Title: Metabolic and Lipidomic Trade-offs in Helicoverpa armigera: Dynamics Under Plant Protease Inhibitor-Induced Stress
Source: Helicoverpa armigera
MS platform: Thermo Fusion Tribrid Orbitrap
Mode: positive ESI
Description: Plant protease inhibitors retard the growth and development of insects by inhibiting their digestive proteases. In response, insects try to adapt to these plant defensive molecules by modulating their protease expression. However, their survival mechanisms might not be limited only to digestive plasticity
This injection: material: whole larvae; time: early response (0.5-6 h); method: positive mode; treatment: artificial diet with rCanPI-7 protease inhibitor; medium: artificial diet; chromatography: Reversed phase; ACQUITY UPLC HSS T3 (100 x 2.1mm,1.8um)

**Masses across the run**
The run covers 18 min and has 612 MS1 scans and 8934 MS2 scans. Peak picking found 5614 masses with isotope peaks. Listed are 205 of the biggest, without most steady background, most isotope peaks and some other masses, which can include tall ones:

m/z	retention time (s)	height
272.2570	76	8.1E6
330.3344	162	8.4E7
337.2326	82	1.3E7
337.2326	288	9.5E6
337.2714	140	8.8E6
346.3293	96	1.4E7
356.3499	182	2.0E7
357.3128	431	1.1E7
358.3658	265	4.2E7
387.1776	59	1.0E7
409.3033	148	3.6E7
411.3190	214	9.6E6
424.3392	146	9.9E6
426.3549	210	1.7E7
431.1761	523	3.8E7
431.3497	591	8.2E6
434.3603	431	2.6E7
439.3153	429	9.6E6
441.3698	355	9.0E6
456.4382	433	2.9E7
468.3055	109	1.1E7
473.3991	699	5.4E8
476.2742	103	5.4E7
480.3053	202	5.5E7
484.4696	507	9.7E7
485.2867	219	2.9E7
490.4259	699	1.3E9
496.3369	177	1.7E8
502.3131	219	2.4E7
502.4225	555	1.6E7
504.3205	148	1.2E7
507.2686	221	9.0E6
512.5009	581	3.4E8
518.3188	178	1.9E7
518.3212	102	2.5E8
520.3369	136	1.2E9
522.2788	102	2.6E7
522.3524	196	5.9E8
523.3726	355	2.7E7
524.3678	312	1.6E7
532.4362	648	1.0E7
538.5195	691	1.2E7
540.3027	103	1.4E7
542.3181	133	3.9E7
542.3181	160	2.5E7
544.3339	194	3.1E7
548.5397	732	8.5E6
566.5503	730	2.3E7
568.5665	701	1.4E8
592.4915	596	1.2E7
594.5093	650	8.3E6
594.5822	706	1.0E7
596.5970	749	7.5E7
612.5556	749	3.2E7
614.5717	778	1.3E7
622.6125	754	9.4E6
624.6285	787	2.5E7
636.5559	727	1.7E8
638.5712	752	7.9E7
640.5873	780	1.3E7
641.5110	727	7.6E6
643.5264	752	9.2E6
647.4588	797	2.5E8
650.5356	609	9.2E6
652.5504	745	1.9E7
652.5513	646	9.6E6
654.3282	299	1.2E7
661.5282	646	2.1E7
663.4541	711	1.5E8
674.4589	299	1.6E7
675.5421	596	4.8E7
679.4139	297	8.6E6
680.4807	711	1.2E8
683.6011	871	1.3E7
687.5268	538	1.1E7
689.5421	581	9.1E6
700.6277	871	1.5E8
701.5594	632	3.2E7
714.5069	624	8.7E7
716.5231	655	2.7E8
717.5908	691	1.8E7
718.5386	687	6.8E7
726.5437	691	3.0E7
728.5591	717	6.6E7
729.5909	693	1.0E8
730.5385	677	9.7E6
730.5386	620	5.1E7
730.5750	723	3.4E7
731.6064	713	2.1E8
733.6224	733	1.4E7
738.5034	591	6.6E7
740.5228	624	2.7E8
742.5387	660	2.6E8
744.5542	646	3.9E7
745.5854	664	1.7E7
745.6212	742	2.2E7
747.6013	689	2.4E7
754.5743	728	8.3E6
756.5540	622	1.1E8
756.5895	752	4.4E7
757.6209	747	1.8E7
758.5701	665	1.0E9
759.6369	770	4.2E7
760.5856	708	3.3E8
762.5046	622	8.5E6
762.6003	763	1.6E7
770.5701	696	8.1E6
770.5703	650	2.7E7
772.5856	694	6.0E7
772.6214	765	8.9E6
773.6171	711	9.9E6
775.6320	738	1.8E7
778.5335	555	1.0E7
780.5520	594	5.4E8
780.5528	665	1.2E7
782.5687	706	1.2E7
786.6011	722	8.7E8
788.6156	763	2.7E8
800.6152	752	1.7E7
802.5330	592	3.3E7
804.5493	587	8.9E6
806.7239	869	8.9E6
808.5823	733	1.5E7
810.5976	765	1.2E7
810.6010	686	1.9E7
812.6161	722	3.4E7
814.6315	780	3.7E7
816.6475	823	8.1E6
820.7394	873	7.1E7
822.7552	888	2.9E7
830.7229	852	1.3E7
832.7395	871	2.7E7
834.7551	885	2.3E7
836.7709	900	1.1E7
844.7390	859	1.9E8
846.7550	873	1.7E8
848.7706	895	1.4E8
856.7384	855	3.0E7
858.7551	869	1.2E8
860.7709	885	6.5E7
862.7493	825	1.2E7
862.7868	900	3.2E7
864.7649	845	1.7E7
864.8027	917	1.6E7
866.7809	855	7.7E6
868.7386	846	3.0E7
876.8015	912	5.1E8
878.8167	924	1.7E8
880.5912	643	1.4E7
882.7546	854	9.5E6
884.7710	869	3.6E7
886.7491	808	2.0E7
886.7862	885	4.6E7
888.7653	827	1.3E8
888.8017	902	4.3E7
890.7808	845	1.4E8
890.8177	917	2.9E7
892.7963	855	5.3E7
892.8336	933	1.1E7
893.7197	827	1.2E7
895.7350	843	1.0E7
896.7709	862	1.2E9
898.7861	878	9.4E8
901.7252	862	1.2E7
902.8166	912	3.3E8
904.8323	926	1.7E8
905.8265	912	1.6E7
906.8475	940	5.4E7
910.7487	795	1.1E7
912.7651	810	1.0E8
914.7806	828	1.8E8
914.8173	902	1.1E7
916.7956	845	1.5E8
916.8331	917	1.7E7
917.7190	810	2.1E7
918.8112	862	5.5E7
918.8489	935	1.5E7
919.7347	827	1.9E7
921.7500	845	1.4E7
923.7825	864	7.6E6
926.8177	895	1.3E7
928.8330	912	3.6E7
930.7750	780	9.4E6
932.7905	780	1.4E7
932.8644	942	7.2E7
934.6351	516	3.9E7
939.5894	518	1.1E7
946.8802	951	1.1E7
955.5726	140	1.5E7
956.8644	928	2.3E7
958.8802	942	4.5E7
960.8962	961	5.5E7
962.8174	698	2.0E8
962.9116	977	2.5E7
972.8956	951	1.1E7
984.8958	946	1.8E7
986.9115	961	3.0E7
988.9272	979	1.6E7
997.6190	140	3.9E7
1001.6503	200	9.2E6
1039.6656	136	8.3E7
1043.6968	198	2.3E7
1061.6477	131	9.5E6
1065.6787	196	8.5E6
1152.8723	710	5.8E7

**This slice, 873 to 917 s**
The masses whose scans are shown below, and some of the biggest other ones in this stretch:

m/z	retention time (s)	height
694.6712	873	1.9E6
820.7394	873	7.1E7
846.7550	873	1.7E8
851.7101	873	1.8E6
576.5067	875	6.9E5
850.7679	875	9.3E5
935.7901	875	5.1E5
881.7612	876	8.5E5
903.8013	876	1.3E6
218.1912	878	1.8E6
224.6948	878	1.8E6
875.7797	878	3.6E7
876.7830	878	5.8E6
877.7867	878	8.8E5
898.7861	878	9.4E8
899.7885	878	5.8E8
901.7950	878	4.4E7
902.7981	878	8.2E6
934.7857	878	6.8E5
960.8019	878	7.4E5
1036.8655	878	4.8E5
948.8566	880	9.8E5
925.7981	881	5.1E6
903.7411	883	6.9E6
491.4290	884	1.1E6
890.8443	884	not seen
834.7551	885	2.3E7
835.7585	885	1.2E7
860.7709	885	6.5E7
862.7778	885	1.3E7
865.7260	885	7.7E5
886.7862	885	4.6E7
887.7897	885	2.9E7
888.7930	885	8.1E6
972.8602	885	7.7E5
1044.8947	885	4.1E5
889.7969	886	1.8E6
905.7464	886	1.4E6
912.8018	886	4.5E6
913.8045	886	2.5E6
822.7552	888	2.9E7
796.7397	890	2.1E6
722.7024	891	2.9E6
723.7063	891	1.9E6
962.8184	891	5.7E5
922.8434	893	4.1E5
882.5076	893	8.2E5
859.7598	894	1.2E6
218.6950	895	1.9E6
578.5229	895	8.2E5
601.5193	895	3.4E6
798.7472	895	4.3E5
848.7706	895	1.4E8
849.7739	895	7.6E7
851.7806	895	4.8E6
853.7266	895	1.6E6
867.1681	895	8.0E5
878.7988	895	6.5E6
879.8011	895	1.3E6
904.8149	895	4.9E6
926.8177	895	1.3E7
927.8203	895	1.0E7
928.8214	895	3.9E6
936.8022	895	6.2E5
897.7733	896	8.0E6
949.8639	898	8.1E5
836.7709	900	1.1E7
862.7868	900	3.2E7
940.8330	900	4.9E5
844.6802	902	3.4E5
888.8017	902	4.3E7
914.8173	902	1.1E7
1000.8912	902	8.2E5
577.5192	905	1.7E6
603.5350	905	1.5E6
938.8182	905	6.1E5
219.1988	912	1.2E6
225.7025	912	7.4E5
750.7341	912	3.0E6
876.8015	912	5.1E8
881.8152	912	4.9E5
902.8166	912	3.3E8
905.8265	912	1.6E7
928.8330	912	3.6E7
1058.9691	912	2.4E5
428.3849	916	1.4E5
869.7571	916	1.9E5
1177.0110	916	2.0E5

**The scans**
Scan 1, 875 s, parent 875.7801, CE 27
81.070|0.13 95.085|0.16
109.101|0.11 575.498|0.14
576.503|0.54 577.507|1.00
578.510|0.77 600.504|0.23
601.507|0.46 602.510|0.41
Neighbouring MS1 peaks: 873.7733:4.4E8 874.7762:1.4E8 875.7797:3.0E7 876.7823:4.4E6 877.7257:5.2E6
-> Tentative composition C54H103N2O6+. Estimated probability 0.55.
Structure candidates for C54H99NO6 [M+NH4]+, most likely first: CCCCCC=CCC=CCCCCCCCC(=O)OC(COC(=O)CCCCCCCC=CCCCCCCCN)COC(=O)CCCCCCCCCCCCCCC (in silico), p=0.07 | CCCCCC=CCC=CCCCCCCCC(=O)OCC(COC(=O)CCCCCCCC=CCCCCCCCN)OC(=O)CCCCCCCCCCCCCCC (in silico), p=0.04 | none of these, p=0.89
Annotated peaks: 81.070 C6H9+ | 95.085 C7H11+ | 109.101 C8H13+ | 578.510 C36H68NO4+ | 602.510 C38H68NO4+

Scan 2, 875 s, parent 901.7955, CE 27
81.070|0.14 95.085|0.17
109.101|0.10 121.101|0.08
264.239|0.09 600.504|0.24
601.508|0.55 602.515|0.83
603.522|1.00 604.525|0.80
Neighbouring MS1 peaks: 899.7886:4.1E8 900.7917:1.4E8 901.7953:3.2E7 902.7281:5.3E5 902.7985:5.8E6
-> Tentative composition C56H105N2O6+. This ion alone may not settle the call. Estimated probability 0.86.
Annotated peaks: 81.070 C6H9+ | 95.085 C7H11+ | 109.101 C8H13+ | 121.101 C9H13+ | 601.508 C34H69N2O6+ | 602.515 C38H68NO4+ | 604.525 C38H70NO4+

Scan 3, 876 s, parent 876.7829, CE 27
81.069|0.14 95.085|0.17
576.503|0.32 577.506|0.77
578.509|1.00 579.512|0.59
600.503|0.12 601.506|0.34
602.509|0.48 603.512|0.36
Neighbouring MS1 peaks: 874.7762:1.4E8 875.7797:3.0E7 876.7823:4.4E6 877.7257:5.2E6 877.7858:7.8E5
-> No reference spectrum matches. Formula: undetermined. Small ions: 95.085 C7H11+, 81.069 C6H9+.

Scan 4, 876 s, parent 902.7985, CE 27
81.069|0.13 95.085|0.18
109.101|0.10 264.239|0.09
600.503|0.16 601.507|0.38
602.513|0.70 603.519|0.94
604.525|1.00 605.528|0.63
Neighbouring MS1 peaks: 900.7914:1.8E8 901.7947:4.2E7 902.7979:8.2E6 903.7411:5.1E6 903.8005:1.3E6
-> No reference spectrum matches. Formula: undetermined. Small ions: 109.101 C8H13+, 95.085 C7H11+, 81.069 C6H9+.

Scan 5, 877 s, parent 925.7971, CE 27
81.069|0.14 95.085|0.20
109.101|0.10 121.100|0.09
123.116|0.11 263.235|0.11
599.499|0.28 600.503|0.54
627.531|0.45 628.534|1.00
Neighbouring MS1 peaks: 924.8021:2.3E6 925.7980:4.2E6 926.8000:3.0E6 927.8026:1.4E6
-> Tentative composition C59H106NO6+.

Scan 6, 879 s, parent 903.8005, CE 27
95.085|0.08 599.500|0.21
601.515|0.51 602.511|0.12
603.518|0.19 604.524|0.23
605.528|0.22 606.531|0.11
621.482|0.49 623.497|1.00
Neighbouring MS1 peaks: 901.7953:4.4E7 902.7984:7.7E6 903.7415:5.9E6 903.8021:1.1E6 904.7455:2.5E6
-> Tentative composition C57H107O7+. This ion alone may not settle the call. The spectrum may be mixed.

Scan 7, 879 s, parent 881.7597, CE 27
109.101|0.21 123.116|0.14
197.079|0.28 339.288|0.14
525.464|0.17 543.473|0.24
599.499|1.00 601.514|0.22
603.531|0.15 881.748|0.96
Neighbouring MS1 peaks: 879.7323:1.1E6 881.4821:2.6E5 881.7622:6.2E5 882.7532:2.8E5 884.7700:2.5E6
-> Ion C57H101O6+, likely [M+H]+ of C57H100O6; structure open. Estimated probability 0.97. Class: Glycerolipids.
Annotated peaks: 109.101 C8H13+ | 123.116 C9H15+ | 197.079 C10H13O4+ | 339.288 C21H39O3+ | 525.464 C36H61O2+ | 543.473 C36H63O3+ | 599.499 C39H67O4+ | 601.514 C39H69O4+ | 603.531 C39H71O4+ | 881.748 precursor

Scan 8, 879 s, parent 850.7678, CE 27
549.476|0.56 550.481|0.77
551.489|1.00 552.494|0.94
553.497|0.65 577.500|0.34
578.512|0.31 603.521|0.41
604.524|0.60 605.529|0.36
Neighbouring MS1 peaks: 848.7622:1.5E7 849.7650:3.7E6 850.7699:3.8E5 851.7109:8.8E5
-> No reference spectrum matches. Formula: undetermined.

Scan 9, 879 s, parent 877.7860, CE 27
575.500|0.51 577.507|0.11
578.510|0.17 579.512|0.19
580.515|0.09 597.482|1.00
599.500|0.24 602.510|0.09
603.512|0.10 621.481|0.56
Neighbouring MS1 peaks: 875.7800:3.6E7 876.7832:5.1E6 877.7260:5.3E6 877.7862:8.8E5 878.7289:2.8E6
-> Tentative composition C55H105O7+. This ion alone may not settle the call. The spectrum may be mixed.

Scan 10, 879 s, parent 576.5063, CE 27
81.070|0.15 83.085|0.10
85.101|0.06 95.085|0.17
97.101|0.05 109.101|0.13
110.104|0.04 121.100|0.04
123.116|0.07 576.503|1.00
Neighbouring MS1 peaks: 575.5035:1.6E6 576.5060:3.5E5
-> Tentative composition C37H67O4+.

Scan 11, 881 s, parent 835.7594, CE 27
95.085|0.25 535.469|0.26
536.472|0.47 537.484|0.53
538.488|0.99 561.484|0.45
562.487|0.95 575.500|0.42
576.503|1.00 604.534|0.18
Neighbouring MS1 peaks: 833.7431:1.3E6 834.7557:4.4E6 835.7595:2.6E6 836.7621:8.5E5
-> The ion is C52H100NO6+. The selected precursor is its M+1 isotope peak.

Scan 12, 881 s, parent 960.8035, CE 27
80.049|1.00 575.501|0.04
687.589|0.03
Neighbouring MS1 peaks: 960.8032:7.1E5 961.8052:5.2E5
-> Tentative composition C62H106NO6+. Estimated probability 0.73.

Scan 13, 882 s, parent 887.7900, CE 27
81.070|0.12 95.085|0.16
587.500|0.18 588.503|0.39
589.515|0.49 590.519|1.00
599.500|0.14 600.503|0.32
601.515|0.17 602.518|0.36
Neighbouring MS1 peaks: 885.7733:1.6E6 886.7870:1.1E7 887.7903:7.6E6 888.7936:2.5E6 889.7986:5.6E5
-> The ion is C56H104NO6+. Estimated probability 0.97. Class: Glycerolipids. The selected precursor is its M+1 isotope peak.

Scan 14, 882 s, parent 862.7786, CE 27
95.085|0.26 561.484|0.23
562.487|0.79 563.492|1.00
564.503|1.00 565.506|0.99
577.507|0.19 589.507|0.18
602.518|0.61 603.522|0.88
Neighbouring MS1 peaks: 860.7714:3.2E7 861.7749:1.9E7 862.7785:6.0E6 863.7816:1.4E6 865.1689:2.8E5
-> The ion is C54H102NO6+. The selected precursor is its M+2 isotope peak.

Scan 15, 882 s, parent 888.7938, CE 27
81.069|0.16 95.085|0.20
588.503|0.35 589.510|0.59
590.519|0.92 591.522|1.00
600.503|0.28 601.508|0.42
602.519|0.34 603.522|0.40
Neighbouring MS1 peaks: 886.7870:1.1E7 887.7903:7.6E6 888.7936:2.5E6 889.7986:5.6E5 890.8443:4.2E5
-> The ion is C56H104NO6+. The selected precursor is its M+2 isotope peak.

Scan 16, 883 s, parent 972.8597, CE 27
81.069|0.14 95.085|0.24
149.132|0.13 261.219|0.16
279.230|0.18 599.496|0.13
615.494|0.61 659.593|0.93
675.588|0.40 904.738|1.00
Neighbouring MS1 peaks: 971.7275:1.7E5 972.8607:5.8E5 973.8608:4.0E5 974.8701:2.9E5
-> The ion is C61H114NO7+. Estimated probability 0.93. Class: Glycerolipids.
Annotated peaks: 81.069 C6H9+ | 95.085 C7H11+ | 149.132 C11H17+ | 261.219 C18H29O+ | 279.230 C18H31O2+ | 599.496 C39H67O4+ | 615.494 C39H67O5+ | 659.593 C43H79O4+ | 675.588 C43H79O5+

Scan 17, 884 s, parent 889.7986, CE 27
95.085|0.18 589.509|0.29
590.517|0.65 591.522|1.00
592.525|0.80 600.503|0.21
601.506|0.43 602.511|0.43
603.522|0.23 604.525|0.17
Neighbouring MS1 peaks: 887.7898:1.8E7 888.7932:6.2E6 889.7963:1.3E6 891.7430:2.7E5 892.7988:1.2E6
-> Tentative composition C55H105N2O6+. This ion alone may not settle the call. Estimated probability 0.85.
Annotated peaks: 95.085 C7H11+ | 589.509 C33H69N2O6+ | 592.525 C37H70NO4+ | 602.511 C38H68NO4+ | 604.525 C38H70NO4+

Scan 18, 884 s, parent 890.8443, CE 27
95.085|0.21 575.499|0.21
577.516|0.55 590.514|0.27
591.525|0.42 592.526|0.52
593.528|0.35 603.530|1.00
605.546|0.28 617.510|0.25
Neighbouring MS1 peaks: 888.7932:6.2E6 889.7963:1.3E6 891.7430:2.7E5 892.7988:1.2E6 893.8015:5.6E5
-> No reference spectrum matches. Formula: undetermined. Small ions: 95.085 C7H11+.

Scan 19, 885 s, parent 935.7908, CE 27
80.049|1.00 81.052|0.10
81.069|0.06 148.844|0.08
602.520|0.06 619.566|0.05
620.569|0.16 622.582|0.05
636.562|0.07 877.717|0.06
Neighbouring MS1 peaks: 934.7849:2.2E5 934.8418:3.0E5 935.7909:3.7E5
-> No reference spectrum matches. Formula: undetermined. Small ions: 81.069 C6H9+, 80.049 C5H6N+.

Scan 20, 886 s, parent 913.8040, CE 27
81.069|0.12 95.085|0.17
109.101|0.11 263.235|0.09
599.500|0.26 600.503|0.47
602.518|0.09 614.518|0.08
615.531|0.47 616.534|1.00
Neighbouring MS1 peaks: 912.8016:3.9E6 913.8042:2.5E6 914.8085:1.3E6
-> Tentative composition C57H105N2O6+. This ion alone may not settle the call. Estimated probability 0.67.
Annotated peaks: 81.069 C6H9+ | 95.085 C7H11+ | 109.101 C8H13+ | 263.235 C18H31O+

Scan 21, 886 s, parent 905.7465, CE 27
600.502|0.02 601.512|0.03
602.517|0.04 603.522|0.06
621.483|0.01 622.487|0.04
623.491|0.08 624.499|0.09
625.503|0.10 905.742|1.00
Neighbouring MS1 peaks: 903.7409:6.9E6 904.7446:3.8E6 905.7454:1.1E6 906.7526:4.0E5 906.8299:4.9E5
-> Tentative composition C57H100NaO6+. The selected precursor is its M+2 isotope peak.

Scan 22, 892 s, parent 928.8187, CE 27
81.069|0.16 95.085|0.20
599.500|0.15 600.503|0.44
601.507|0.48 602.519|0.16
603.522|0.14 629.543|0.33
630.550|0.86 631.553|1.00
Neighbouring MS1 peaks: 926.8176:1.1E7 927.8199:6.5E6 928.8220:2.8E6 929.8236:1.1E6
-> Tentative composition C59H108NO6+. Estimated probability 0.86. Class: Glycerolipids. The selected precursor is its M+2 isotope peak.

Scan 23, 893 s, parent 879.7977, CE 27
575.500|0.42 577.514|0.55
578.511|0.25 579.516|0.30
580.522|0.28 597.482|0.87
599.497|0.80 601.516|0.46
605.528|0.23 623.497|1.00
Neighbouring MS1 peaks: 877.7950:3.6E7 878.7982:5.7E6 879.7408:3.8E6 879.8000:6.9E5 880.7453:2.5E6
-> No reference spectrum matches. Formula: undetermined. The spectrum may be mixed.

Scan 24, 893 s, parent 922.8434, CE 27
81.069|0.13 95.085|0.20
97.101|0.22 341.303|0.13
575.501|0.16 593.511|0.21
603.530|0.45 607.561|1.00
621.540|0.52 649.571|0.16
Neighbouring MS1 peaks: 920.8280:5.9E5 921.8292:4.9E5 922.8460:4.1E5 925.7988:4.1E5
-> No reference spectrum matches. Formula: undetermined. Small ions: 97.101 C7H13+, 95.085 C7H11+, 81.069 C6H9+.

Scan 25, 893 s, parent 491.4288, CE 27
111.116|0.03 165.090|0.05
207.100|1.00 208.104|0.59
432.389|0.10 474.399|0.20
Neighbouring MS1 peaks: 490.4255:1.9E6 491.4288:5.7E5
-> [M+NH4]+ of C31H52O3: alpha-TOCHOPHERYL ACETATE, CC(=O)Oc1c(C)c(C)c2c(c1C)CCC(C)(CCCC(C)CCCC(C)CCCC(C)C)O2, or an isomer much like it. Estimated probability 0.93. Class: Prenol lipids. The selected precursor is its M+1 isotope peak.

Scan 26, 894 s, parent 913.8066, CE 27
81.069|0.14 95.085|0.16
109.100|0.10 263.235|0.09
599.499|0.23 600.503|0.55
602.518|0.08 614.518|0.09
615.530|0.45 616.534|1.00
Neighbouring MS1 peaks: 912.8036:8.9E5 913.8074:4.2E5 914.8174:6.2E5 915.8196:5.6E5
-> Tentative composition C58H106NO6+.

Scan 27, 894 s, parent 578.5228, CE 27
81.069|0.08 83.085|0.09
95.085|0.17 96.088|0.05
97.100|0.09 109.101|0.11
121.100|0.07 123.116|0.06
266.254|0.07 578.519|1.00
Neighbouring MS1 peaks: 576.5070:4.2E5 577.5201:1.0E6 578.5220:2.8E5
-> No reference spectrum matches. Formula: undetermined. Small ions: 121.100 C9H13+, 109.101 C8H13+, 97.100 C7H13+, 95.085 C7H11+, 83.085 C6H11+, 81.069 C6H9+.

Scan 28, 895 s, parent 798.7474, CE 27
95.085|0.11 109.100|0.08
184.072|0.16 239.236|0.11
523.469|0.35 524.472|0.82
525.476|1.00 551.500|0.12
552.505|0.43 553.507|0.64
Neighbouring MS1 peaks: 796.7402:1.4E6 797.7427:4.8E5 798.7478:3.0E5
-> Tentative composition C49H98NO6+. The selected precursor is its M+2 isotope peak. Estimated probability 0.75.

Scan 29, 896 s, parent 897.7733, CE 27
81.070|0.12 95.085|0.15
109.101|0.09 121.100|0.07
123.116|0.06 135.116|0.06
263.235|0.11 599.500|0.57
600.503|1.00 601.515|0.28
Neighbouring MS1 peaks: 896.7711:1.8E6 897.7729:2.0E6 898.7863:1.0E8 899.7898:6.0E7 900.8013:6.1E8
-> The ion is C57H102NO6+. Estimated probability 0.98. Class: Glycerolipids. The selected precursor is its M+1 isotope peak.

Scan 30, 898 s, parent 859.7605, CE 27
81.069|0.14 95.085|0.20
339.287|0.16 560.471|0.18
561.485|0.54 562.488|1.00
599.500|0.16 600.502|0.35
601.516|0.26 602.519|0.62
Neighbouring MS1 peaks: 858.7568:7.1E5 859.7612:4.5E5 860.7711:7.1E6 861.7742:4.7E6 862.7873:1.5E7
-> The ion is C54H100NO6+. Estimated probability 0.98. Class: Glycerolipids. The selected precursor is its M+1 isotope peak.

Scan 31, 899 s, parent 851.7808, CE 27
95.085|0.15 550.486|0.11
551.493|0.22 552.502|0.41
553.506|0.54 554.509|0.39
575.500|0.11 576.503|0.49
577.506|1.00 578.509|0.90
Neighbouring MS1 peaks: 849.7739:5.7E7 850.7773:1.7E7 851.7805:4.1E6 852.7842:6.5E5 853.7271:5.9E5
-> Tentative composition C52H103N2O6+. This ion alone may not settle the call. Estimated probability 0.67.
Annotated peaks: 95.085 C7H11+ | 554.509 C34H68NO4+ | 575.500 C32H67N2O6+ | 578.509 C36H68NO4+

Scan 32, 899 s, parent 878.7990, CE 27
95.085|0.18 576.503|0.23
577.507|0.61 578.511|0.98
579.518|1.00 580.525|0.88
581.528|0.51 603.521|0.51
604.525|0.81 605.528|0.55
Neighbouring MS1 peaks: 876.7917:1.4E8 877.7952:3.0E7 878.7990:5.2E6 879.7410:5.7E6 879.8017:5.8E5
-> Tentative composition C55H106NO6+. The selected precursor is its M+2 isotope peak. Estimated probability 0.61.

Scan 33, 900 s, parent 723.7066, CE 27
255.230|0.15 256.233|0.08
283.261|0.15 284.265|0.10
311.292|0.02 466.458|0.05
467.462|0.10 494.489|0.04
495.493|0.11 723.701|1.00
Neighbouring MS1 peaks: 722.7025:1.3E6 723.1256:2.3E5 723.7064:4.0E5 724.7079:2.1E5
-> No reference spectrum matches. Candidate ion formulas, none certain: C50H91O2+ 0.25.

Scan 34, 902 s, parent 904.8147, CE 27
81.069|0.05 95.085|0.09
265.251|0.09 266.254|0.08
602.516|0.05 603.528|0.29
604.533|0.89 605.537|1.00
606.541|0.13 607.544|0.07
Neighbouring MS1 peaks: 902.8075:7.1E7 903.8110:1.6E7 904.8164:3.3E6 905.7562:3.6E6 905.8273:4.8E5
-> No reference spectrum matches. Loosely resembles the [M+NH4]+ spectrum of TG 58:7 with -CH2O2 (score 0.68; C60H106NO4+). Formula: undetermined. Small ions: 95.085 C7H11+, 81.069 C6H9+.

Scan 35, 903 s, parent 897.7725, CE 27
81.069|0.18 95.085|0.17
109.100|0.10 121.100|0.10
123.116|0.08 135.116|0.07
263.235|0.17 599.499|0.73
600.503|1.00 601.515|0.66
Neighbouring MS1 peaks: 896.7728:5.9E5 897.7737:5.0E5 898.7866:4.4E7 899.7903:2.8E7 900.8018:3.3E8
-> The ion is C57H102NO6+. Estimated probability 0.98. Class: Glycerolipids. The selected precursor is its M+1 isotope peak.

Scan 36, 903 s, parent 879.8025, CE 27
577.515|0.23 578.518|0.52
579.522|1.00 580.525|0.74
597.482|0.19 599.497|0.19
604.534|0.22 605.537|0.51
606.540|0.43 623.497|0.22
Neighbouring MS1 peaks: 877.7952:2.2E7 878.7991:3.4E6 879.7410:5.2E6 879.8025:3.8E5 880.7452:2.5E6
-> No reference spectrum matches. Formula: undetermined. The spectrum may be mixed.

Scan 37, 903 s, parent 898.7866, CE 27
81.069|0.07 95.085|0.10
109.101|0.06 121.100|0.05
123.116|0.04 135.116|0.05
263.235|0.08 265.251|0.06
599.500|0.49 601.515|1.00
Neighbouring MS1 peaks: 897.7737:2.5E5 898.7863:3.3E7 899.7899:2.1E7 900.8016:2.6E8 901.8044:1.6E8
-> This mass peaks at the same time as that of scan 7, and together they fit one molecule, C57H100O6, as [M+H]+ there and [M+NH4]+ here. That would make the ion C57H104NO6+.
Annotated peaks: 81.069 C6H9+ | 95.085 C7H11+ | 109.101 C8H13+ | 121.100 C9H13+ | 123.116 C9H15+ | 135.116 C10H15+ | 263.235 C18H31O+ | 265.251 C18H33O+ | 599.500 C39H67O4+ | 601.515 C39H69O4+

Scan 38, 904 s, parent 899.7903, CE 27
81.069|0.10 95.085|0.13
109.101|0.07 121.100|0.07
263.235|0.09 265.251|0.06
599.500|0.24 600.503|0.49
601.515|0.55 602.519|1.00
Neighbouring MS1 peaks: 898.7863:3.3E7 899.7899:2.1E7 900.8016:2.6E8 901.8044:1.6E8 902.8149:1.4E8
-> The ion is C57H104NO6+. The selected precursor is its M+1 isotope peak. Estimated probability 0.98.

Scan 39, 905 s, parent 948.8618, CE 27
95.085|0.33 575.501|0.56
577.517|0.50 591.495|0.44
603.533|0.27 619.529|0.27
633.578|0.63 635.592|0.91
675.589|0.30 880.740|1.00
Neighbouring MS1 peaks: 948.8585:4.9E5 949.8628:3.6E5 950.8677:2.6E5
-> The ion is C59H114NO7+. Estimated probability 0.92. Class: Glycerolipids.
Annotated peaks: 95.085 C7H11+ | 575.501 C37H67O4+ | 577.517 C37H69O4+ | 591.495 C37H67O5+ | 603.533 C39H71O4+ | 619.529 C39H71O5+ | 633.578 C41H77O4+ | 635.592 C41H79O4+ | 675.589 C43H79O5+

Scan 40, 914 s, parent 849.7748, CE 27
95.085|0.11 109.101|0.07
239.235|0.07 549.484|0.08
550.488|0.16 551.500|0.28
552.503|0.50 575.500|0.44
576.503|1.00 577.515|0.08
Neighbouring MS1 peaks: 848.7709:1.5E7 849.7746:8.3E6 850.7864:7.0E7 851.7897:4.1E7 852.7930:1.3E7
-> The ion is C53H102NO6+. The selected precursor is its M+1 isotope peak.

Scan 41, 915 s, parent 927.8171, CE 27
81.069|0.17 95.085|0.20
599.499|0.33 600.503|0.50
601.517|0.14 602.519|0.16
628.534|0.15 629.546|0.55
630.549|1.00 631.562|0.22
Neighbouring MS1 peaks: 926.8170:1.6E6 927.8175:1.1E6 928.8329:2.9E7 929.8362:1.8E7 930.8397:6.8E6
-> The ion is C59H108NO6+. The selected precursor is its M+1 isotope peak. Estimated probability 0.98.

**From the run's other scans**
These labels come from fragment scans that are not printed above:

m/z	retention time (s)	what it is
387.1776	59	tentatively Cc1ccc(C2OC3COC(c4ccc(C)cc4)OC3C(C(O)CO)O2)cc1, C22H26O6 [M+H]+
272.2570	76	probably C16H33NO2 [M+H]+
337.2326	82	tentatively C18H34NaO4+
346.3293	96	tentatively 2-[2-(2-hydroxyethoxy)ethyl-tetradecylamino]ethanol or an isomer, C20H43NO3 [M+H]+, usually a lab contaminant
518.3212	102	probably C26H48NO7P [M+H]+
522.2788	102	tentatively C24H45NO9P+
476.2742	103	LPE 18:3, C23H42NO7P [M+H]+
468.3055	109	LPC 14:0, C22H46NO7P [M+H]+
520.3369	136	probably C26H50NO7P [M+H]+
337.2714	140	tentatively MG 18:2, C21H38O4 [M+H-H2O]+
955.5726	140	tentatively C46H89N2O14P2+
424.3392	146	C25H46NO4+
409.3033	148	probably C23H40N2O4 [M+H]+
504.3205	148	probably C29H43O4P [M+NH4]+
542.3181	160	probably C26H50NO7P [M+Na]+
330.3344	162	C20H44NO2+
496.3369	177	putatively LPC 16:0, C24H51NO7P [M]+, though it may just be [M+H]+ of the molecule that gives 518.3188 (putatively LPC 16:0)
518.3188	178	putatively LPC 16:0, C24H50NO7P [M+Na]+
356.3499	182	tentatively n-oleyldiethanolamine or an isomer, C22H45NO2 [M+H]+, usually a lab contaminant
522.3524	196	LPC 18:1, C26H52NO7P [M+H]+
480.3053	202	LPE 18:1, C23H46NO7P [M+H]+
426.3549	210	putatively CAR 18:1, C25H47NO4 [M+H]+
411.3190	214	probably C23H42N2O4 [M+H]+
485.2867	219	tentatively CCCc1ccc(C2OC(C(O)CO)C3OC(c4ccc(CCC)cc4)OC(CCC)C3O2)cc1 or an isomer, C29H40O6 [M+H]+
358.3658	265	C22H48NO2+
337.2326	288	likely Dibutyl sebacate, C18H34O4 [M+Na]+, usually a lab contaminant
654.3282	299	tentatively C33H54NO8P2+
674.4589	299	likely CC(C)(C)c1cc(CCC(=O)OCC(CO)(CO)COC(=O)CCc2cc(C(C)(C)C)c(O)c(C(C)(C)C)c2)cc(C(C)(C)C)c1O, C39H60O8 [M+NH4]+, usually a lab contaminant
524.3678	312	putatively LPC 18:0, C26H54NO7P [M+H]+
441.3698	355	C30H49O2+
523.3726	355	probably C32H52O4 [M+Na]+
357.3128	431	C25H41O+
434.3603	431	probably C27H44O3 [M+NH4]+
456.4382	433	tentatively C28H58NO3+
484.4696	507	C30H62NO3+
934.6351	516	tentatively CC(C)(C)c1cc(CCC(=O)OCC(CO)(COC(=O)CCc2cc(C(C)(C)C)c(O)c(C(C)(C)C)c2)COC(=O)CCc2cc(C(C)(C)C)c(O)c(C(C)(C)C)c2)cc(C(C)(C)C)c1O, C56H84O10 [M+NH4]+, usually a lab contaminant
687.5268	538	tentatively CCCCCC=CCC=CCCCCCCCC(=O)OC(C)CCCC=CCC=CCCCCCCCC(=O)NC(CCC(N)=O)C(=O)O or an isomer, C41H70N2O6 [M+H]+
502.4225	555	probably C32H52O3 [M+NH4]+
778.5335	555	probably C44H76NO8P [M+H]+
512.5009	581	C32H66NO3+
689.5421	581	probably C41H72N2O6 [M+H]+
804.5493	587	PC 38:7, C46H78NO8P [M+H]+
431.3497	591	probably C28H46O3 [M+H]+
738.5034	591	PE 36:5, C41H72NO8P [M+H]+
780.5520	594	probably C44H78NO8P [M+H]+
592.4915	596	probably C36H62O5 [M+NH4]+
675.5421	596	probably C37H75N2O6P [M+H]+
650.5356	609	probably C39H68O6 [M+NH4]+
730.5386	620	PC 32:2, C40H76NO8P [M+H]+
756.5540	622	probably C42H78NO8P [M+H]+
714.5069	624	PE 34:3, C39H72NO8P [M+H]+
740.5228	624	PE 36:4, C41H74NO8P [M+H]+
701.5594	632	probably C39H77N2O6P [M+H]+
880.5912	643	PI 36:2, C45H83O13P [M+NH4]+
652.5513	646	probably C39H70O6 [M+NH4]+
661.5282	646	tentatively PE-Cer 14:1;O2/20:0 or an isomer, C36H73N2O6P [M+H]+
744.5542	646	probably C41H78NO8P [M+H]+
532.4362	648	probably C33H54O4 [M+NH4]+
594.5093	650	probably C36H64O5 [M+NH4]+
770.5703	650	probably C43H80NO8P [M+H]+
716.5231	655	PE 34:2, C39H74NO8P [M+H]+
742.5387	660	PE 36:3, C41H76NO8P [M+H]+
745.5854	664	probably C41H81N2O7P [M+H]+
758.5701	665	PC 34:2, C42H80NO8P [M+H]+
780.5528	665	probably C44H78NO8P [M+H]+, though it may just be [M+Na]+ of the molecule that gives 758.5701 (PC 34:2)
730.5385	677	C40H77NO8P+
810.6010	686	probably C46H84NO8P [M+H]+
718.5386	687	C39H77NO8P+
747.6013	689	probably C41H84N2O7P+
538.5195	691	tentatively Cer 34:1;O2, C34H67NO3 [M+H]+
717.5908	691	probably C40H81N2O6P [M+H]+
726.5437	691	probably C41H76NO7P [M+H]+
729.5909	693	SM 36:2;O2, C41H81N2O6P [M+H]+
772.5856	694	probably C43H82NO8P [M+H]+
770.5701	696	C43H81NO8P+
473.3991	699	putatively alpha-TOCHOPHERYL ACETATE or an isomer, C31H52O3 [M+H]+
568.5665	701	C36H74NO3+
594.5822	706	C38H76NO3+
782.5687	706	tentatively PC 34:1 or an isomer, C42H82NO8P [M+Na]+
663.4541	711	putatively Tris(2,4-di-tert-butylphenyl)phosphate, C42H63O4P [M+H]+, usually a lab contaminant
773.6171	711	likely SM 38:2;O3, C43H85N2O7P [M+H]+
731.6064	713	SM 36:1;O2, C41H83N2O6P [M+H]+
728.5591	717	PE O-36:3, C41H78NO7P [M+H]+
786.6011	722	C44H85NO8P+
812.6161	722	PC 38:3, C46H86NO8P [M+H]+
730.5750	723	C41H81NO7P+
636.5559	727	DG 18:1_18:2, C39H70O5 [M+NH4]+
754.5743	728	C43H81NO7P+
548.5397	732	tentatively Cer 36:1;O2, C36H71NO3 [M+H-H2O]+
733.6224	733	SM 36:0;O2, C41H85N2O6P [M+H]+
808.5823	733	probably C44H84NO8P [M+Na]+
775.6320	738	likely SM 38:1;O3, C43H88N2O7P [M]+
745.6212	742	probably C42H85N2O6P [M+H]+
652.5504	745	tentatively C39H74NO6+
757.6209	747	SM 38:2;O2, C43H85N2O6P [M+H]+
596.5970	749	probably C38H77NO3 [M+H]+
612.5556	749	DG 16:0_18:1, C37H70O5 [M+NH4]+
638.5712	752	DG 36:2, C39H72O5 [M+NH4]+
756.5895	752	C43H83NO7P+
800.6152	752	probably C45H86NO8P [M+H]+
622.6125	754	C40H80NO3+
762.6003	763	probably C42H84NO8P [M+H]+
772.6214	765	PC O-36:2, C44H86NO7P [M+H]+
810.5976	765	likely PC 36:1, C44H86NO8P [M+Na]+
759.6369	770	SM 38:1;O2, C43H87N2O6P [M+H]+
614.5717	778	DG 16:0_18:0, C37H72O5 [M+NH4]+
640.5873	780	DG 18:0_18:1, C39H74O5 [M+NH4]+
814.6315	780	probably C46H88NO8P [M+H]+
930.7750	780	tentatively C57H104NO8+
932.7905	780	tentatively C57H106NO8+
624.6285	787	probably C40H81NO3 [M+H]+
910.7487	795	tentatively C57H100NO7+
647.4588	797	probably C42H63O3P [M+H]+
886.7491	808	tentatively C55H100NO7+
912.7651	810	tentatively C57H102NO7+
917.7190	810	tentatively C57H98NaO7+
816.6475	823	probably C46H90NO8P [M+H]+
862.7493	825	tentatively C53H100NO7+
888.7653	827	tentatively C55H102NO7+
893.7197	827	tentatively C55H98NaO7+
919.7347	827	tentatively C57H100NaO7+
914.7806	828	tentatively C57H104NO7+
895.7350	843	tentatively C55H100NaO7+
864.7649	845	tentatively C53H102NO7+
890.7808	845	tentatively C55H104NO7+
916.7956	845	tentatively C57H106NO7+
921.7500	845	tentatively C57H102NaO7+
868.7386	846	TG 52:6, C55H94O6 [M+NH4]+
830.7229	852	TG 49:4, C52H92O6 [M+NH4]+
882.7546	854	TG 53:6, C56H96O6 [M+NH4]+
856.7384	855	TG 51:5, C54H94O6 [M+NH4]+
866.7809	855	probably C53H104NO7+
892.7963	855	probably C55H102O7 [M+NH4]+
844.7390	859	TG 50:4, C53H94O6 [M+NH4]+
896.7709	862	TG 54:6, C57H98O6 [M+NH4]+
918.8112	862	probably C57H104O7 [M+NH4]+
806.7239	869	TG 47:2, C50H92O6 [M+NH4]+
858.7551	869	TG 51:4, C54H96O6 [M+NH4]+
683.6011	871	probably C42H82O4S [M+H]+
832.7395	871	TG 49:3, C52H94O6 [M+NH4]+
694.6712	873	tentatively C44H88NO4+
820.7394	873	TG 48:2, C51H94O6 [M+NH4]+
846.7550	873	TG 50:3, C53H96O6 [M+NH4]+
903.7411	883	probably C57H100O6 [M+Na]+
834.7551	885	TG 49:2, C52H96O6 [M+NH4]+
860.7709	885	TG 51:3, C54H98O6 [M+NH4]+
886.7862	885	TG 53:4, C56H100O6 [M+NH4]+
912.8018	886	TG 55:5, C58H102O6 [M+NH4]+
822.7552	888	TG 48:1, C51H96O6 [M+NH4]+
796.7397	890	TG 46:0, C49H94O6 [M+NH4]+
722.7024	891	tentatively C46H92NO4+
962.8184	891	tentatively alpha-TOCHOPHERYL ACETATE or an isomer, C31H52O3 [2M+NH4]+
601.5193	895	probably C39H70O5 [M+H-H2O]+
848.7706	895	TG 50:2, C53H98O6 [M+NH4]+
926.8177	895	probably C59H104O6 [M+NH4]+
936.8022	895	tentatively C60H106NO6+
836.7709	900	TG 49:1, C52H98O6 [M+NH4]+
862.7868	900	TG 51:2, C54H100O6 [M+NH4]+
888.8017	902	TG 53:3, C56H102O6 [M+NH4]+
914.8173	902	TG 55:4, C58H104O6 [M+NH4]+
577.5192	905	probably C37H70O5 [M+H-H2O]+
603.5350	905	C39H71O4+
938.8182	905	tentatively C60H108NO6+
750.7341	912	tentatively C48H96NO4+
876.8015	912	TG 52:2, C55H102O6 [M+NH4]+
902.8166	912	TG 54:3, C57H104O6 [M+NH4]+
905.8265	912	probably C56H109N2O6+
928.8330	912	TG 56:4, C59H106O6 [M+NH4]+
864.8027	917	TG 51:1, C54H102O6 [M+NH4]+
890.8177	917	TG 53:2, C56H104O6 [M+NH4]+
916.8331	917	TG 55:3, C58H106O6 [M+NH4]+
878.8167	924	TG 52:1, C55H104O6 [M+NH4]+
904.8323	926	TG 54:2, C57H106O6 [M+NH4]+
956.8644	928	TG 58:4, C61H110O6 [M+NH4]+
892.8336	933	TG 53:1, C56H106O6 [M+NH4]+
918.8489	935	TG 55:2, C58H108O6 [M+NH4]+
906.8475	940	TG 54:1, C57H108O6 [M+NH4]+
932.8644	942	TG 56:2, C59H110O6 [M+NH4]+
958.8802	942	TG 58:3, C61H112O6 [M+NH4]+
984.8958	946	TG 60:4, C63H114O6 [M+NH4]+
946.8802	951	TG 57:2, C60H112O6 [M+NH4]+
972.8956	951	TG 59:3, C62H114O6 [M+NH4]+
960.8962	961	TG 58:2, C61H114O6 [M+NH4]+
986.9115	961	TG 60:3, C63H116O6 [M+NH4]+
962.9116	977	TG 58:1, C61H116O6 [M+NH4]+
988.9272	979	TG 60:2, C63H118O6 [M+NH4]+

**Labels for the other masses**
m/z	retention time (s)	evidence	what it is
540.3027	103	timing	probably [M+Na]+ of the molecule that gives 518.3212 (C26H48NO7P)
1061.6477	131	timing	probably [2M+Na]+ of the molecule that gives 520.3369 (C26H50NO7P)
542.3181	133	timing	probably [M+Na]+ of the molecule that gives 520.3369 (C26H50NO7P)
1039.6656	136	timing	probably [2M+H]+ of the molecule that gives 520.3369 (C26H50NO7P)
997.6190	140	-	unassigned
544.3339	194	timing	probably [M+Na]+ of the molecule that gives 522.3524 (LPC 18:1)
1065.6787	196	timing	probably [2M+Na]+ of the molecule that gives 522.3524 (LPC 18:1)
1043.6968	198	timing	probably [2M+H]+ of the molecule that gives 522.3524 (LPC 18:1)
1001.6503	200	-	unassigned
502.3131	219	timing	probably [M+NH4]+ of the molecule that gives 485.2867 (C29H40O6)
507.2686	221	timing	probably [M+Na]+ of the molecule that gives 485.2867 (C29H40O6)
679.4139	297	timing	probably [M+Na]+ of the molecule that gives 674.4589 (C39H60O8), usually a lab contaminant
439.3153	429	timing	probably [M+Na]+ of the molecule that gives 434.3603 (C27H44O3)
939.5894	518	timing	probably [M+Na]+ of the molecule that gives 934.6351 (C56H84O10), usually a lab contaminant
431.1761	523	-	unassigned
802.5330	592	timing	probably [M+Na]+ of the molecule that gives 780.5520 (C44H78NO8P)
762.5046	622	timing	probably [M+Na]+ of the molecule that gives 740.5228 (PE 36:4)
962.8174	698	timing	probably [2M+NH4]+ of the molecule that gives 473.3991 (putatively alpha-TOCHOPHERYL ACETATE or an isomer)
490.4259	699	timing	probably [M+NH4]+ of the molecule that gives 473.3991 (putatively alpha-TOCHOPHERYL ACETATE or an isomer)
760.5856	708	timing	probably [M+H]+ of the molecule that gives 782.5687 (tentatively PC 34:1 or an isomer)
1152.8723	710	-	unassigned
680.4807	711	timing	probably [M+NH4]+ of the molecule that gives 663.4541 (putatively Tris(2,4-di-tert-butylphenyl)phosphate), usually a lab contaminant
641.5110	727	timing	probably [M+Na]+ of the molecule that gives 636.5559 (DG 18:1_18:2)
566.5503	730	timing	probably [M+H]+ of the molecule that gives 548.5397 (tentatively Cer 36:1;O2)
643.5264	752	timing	probably [M+Na]+ of the molecule that gives 638.5712 (DG 36:2)
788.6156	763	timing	probably [M+H]+ of the molecule that gives 810.5976 (likely PC 36:1)
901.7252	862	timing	probably [M+Na]+ of the molecule that gives 896.7709 (TG 54:6)
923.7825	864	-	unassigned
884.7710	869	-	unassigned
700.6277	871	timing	probably [M+NH4]+ of the molecule that gives 683.6011 (C42H82O4S)
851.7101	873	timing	probably [M+Na]+ of the molecule that gives 846.7550 (TG 50:3)
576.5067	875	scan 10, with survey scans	probably an isotope peak of 575.5035
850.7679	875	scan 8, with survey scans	probably an isotope peak of 846.7550
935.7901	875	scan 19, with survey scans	probably an isotope peak of 934.7857
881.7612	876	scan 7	probably C57H100O6 [M+H]+
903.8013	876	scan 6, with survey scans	probably an isotope peak of 898.7861, and not the ion that its scan alone suggests
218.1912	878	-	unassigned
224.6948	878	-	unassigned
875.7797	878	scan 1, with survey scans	probably an isotope peak of 872.7711, and not the ion that its scan alone suggests
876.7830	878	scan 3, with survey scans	probably an isotope peak of 872.7711
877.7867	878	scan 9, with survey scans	probably an isotope peak of 872.7711, and not the ion that its scan alone suggests
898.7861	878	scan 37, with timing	probably [M+NH4]+ of the molecule that gives 881.7612 (C57H100O6)
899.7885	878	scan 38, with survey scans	probably an isotope peak of 898.7861
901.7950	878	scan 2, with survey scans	probably an isotope peak of 898.7861, and not the ion that its scan alone suggests
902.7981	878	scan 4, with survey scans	probably an isotope peak of 898.7861
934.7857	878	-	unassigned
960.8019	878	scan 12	tentatively C62H106NO6+
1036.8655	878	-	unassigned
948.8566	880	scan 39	C59H114NO7+
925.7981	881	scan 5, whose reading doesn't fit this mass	unassigned
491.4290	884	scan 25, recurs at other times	perhaps an isotope peak of C31H56NO3+ (perhaps background, or a peak's tail)
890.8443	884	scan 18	unassigned
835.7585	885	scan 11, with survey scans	probably an isotope peak of 834.7551
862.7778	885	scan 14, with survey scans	probably an isotope peak of 860.7709
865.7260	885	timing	probably [M+Na]+ of the molecule that gives 860.7709 (TG 51:3)
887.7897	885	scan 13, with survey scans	probably an isotope peak of 886.7862
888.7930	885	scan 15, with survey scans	probably an isotope peak of 886.7862
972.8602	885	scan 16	C61H114NO7+
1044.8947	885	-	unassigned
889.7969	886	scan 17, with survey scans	probably an isotope peak of 886.7862, and not the ion that its scan alone suggests
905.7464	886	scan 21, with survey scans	probably an isotope peak of 903.7411
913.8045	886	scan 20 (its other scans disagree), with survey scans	probably an isotope peak of 912.8018, and not the ion that its scan alone suggests
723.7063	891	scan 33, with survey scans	probably an isotope peak of 722.7024
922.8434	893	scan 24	unassigned
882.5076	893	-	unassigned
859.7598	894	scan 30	perhaps an isotope peak of C54H100NO6+
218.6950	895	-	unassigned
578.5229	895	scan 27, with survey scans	probably an isotope peak of 577.5192
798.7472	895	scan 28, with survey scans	probably an isotope peak of 796.7397
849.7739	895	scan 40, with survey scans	probably an isotope peak of 848.7706
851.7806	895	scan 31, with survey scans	probably an isotope peak of 848.7706, and not the ion that its scan alone suggests
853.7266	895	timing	probably [M+Na]+ of the molecule that gives 848.7706 (TG 50:2)
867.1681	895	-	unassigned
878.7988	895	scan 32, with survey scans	probably an isotope peak of 874.7863
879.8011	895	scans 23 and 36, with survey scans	probably an isotope peak of 874.7863
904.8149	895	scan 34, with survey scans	probably an isotope peak of 903.8109
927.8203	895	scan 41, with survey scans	probably an isotope peak of 926.8177
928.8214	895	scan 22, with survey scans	probably an isotope peak of 926.8177
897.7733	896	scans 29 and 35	perhaps an isotope peak of C57H102NO6+
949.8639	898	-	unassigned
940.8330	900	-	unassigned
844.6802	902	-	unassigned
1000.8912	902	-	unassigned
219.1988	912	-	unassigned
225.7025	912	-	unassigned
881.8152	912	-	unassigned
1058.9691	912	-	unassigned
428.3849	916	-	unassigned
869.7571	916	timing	probably [M+Na]+ of the molecule that gives 864.8027 (TG 51:1)
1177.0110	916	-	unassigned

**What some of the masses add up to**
- At 102 s, 2 masses probably come from one molecule, C26H48NO7P: 518.3212 [M+H]+ and 540.3027 [M+Na]+.
- At 136 s, 4 masses probably come from one molecule, C26H50NO7P: 520.3369 [M+H]+, 542.3181 [M+Na]+, 1039.6656 [2M+H]+ and 1061.6477 [2M+Na]+.
- At 196 s, 4 masses probably come from one molecule, LPC 18:1 (C26H52NO7P): 522.3524 [M+H]+, 544.3339 [M+Na]+, 1043.6968 [2M+H]+ and 1065.6787 [2M+Na]+.
- At 219 s, 3 masses probably come from one molecule, tentatively CCCc1ccc(C2OC(C(O)CO)C3OC(c4ccc(CCC)cc4)OC(CCC)C3O2)cc1 or an isomer (C29H40O6): 485.2867 [M+H]+, 507.2686 [M+Na]+ and 502.3131 [M+NH4]+.
- At 299 s, 2 masses probably come from one molecule, likely CC(C)(C)c1cc(CCC(=O)OCC(CO)(CO)COC(=O)CCc2cc(C(C)(C)C)c(O)c(C(C)(C)C)c2)cc(C(C)(C)C)c1O (C39H60O8), usually a lab contaminant: 674.4589 [M+NH4]+ and 679.4139 [M+Na]+.
- At 431 s, 2 masses probably come from one molecule, C27H44O3: 434.3603 [M+NH4]+ and 439.3153 [M+Na]+.
- At 516 s, 2 masses probably come from one molecule, tentatively CC(C)(C)c1cc(CCC(=O)OCC(CO)(COC(=O)CCc2cc(C(C)(C)C)c(O)c(C(C)(C)C)c2)COC(=O)CCc2cc(C(C)(C)C)c(O)c(C(C)(C)C)c2)cc(C(C)(C)C)c1O (C56H84O10), usually a lab contaminant: 934.6351 [M+NH4]+ and 939.5894 [M+Na]+.
- At 594 s, 2 masses probably come from one molecule, C44H78NO8P: 780.5520 [M+H]+ and 802.5330 [M+Na]+.
- At 624 s, 2 masses probably come from one molecule, PE 36:4 (C41H74NO8P): 740.5228 [M+H]+ and 762.5046 [M+Na]+.
- At 699 s, 3 masses probably come from one molecule, putatively alpha-TOCHOPHERYL ACETATE or an isomer (C31H52O3): 473.3991 [M+H]+, 490.4259 [M+NH4]+ and 962.8174 [2M+NH4]+.
- At 706 s, 2 masses probably come from one molecule, tentatively PC 34:1 or an isomer (C42H82NO8P): 782.5687 [M+Na]+ and 760.5856 [M+H]+.
- At 711 s, 2 masses probably come from one molecule, putatively Tris(2,4-di-tert-butylphenyl)phosphate (C42H63O4P), usually a lab contaminant: 663.4541 [M+H]+ and 680.4807 [M+NH4]+.
- At 727 s, 2 masses probably come from one molecule, DG 18:1_18:2 (C39H70O5): 636.5559 [M+NH4]+ and 641.5110 [M+Na]+.
- At 732 s, 2 masses probably come from one molecule, tentatively Cer 36:1;O2 (C36H71NO3): 548.5397 [M+H-H2O]+ and 566.5503 [M+H]+.
- At 752 s, 2 masses probably come from one molecule, DG 36:2 (C39H72O5): 638.5712 [M+NH4]+ and 643.5264 [M+Na]+.
- At 765 s, 2 masses probably come from one molecule, likely PC 36:1 (C44H86NO8P): 810.5976 [M+Na]+ and 788.6156 [M+H]+.
- At 862 s, 2 masses probably come from one molecule, TG 54:6 (C57H98O6): 896.7709 [M+NH4]+ and 901.7252 [M+Na]+.
- At 871 s, 2 masses probably come from one molecule, C42H82O4S: 683.6011 [M+H]+ and 700.6277 [M+NH4]+.
- At 873 s, 2 masses probably come from one molecule, TG 50:3 (C53H96O6): 846.7550 [M+NH4]+ and 851.7101 [M+Na]+.
- At 876 s, 2 masses probably come from one molecule, C57H100O6: 881.7612 [M+H]+ and 898.7861 [M+NH4]+.
- At 885 s, 2 masses probably come from one molecule, TG 51:3 (C54H98O6): 860.7709 [M+NH4]+ and 865.7260 [M+Na]+.
- At 895 s, 2 masses probably come from one molecule, TG 50:2 (C53H98O6): 848.7706 [M+NH4]+ and 853.7266 [M+Na]+.
- At 917 s, 2 masses probably come from one molecule, TG 51:1 (C54H102O6): 864.8027 [M+NH4]+ and 869.7571 [M+Na]+.